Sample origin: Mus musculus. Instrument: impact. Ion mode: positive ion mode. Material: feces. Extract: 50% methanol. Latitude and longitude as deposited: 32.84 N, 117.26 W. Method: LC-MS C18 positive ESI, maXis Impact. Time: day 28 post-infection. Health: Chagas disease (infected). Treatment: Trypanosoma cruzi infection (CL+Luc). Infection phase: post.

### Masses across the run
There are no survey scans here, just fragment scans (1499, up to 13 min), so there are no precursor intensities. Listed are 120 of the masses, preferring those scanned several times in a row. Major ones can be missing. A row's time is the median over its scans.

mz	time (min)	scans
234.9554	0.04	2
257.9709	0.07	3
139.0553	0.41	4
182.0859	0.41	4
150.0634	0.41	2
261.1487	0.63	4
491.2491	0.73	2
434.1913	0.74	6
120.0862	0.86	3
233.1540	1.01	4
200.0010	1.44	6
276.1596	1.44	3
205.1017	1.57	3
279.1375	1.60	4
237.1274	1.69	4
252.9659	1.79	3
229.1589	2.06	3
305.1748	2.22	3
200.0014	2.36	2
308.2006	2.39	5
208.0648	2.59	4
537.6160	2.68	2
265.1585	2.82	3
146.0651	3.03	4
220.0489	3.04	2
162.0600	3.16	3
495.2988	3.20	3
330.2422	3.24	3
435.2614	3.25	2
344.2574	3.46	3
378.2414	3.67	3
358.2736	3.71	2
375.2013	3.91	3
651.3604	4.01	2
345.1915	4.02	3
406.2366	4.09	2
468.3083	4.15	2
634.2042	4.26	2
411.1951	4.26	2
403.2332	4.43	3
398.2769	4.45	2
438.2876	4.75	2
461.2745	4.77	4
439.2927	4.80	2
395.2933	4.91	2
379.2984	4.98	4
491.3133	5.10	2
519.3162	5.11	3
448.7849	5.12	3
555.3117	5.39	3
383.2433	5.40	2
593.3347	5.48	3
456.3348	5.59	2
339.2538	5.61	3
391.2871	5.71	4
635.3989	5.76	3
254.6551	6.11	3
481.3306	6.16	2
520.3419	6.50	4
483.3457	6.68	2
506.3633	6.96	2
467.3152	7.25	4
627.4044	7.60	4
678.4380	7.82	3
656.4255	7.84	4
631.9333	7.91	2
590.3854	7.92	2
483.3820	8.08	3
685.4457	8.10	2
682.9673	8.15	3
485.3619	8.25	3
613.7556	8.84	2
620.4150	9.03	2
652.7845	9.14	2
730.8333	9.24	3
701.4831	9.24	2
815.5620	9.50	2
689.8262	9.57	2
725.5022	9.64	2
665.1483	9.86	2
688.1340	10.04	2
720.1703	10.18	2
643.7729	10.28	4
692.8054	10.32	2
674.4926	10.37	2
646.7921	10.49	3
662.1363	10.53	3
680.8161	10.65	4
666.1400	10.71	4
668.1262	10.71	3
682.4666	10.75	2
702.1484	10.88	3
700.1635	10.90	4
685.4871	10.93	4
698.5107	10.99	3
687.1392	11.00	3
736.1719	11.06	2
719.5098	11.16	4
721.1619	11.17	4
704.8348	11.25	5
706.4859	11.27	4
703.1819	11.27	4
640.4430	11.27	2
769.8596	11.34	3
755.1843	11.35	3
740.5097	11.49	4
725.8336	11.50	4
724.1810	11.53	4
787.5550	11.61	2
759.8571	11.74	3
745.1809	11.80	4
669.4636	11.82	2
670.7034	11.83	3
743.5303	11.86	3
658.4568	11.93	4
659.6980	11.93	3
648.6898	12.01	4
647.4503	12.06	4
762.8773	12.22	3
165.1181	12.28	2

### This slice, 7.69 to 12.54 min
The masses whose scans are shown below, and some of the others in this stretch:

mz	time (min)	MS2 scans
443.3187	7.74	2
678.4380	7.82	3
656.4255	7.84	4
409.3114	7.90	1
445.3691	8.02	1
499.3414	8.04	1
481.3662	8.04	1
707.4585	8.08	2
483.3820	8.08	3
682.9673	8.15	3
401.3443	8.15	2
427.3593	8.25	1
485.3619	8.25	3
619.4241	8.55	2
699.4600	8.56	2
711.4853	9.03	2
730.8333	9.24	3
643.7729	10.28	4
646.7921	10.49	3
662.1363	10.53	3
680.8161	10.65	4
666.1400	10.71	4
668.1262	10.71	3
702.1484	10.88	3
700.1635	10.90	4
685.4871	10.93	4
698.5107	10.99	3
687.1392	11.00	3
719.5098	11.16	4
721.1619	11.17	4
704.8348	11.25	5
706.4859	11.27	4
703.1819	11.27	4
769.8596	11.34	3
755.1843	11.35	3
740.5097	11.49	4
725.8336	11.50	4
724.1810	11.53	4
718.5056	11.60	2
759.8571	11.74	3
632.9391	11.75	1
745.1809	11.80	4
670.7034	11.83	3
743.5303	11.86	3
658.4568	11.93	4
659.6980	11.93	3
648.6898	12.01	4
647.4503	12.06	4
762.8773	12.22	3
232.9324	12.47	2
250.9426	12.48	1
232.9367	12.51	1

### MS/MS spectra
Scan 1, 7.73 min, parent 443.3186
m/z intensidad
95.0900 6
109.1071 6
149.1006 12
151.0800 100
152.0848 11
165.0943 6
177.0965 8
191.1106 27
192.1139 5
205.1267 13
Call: Tentative composition C28H43O4+. This scan alone may not settle the call. Some main peaks are unassigned, so the spectrum may be mixed.

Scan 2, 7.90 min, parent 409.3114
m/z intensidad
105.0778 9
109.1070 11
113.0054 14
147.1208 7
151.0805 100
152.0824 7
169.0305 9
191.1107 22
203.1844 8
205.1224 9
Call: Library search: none. Tentative formulas, best first: C20H45N2O4S+, score 0.53. The first would be C20H44N2O4S as [M+H]+. If C20H45N2O4S+: peaks explained: 205.1224 C13H17O2+, 203.1844 C12H27S+, 191.1107 C9H19O2S+, 151.0805 C6H15O2S+, 147.1208 C8H19S+, 113.0054 C5H5OS+.

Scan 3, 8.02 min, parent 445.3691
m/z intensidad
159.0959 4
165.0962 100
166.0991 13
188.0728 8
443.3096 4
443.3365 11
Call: Ion formula C29H49O3+; adduct and structure open. This scan alone may not settle the call. Some main peaks are unassigned, so the spectrum may be mixed.

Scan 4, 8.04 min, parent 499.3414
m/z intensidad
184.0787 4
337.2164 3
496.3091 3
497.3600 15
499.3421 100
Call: Tentative composition C29H48NaO5+. This scan alone may not settle the call.

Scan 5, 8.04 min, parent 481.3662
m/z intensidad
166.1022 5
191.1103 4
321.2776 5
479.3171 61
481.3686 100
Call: Tentative composition C30H50NaO3+. Another ion of the same compound would help confirm this.

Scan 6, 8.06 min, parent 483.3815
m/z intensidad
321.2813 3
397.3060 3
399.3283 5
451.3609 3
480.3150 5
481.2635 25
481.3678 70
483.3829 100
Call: Tentative composition C30H52NaO3+. This scan alone may not settle the call.

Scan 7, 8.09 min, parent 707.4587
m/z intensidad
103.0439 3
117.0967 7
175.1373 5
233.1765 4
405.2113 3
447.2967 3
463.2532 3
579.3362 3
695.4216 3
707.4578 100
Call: Tentative composition C34H68NaO13+. This scan alone may not settle the call.

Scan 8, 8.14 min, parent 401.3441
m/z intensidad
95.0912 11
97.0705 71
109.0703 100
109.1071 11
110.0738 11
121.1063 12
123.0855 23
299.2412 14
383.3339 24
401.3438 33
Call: Likely formula C27H44O2 ([M+H]+, ion C27H45O2+). Some main peaks are unassigned, so the spectrum may be mixed.

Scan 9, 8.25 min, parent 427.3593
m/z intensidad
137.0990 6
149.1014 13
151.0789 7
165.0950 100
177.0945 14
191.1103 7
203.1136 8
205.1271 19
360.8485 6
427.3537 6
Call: Tentative composition C29H47O2+. This scan alone may not settle the call. Some main peaks are unassigned, so the spectrum may be mixed.

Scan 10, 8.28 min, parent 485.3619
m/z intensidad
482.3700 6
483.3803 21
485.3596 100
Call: Ion formula C29H50NaO4+; adduct and structure open. Another ion of the same compound would help confirm this.

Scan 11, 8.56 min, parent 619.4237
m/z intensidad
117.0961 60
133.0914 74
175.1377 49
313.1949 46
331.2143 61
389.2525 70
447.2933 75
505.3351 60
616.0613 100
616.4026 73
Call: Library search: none. No formula scored well.

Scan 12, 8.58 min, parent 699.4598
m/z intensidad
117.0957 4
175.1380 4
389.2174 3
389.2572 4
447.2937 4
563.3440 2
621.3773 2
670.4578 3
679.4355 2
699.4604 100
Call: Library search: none. No formula scored well.

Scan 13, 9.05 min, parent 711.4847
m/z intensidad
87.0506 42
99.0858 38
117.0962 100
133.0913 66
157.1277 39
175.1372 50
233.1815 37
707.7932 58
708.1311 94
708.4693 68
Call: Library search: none. No formula scored well.

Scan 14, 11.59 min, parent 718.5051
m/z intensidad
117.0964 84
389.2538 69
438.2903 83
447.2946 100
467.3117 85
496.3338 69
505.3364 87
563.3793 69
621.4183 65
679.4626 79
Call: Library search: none. Tentative formulas, best first: C38H73NO9P+, score 0.27.

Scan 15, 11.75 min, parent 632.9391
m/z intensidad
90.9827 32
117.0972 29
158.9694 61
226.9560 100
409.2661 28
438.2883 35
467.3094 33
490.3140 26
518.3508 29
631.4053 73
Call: Reads as inorganic or metal-containing ion. This scan alone may not settle the call. (p = 0.62)

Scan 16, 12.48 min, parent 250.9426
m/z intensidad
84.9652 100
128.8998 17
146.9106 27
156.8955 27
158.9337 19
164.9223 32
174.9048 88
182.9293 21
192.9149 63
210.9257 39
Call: Reads as inorganic or metal-containing ion. (p = 0.80)

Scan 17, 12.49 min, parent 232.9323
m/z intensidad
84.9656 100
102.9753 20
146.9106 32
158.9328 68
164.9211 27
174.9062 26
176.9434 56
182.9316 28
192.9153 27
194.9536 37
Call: Reads as inorganic or metal-containing ion. (p = 0.80)

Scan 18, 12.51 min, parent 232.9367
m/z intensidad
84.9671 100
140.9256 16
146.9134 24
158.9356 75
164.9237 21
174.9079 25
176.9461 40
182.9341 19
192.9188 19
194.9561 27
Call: Reads as inorganic or metal-containing ion. (p = 0.80)

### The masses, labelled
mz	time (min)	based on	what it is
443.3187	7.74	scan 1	tentatively C28H43O4+ (the spectrum may be mixed)
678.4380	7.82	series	likely a PEG-type polymer or detergent, one of a series with steps of C2H4O
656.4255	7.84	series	likely a PEG-type polymer or detergent, one of a series with steps of C2H4O
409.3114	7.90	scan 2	unassigned
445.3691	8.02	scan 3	probably C29H49O3+ (the spectrum may be mixed)
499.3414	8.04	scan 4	tentatively C29H48NaO5+
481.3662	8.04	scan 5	tentatively C30H50NaO3+
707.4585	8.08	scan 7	tentatively C34H68NaO13+, in a PEG-type series, so probably a contaminant
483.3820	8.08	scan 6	tentatively C30H52NaO3+
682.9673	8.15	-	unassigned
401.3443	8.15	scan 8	probably C27H44O2 [M+H]+ (the spectrum may be mixed)
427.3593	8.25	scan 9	tentatively C29H47O2+ (the spectrum may be mixed)
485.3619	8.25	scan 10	probably C29H50NaO4+
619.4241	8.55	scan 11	unassigned
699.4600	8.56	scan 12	unassigned
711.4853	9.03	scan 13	unassigned
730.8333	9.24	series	likely a PEG-type polymer or detergent, one of a series with steps of C2H4O
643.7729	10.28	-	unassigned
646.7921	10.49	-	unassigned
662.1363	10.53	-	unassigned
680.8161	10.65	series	likely a PEG-type polymer or detergent, one of a series with steps of C2H4O
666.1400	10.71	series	likely a PEG-type polymer or detergent, one of a series with steps of C2H4O
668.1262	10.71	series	likely a PEG-type polymer or detergent, one of a series with steps of C2H4O
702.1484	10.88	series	likely a PEG-type polymer or detergent, one of a series with steps of C2H4O
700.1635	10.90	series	likely a PEG-type polymer or detergent, one of a series with steps of C2H4O
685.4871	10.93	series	likely a PEG-type polymer or detergent, one of a series with steps of C2H4O
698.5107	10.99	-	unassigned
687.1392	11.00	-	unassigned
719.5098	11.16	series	likely a PEG-type polymer or detergent, one of a series with steps of C2H4O
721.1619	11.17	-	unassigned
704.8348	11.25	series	likely a PEG-type polymer or detergent, one of a series with steps of C2H4O
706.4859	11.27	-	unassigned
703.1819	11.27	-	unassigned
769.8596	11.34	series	likely a PEG-type polymer or detergent, one of a series with steps of C2H4O
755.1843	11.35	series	likely a PEG-type polymer or detergent, one of a series with steps of C2H4O
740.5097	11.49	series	likely a PEG-type polymer or detergent, one of a series with steps of C2H4O
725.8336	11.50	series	likely a PEG-type polymer or detergent, one of a series with steps of C2H4O
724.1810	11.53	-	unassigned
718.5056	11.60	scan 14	unassigned
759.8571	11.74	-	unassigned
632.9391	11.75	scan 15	probably an inorganic or metal-containing ion
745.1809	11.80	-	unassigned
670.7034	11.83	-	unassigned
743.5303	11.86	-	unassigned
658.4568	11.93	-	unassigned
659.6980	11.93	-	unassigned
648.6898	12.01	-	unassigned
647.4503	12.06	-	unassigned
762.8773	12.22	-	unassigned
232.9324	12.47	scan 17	probably an inorganic or metal-containing ion
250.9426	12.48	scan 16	probably an inorganic or metal-containing ion
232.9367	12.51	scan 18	probably an inorganic or metal-containing ion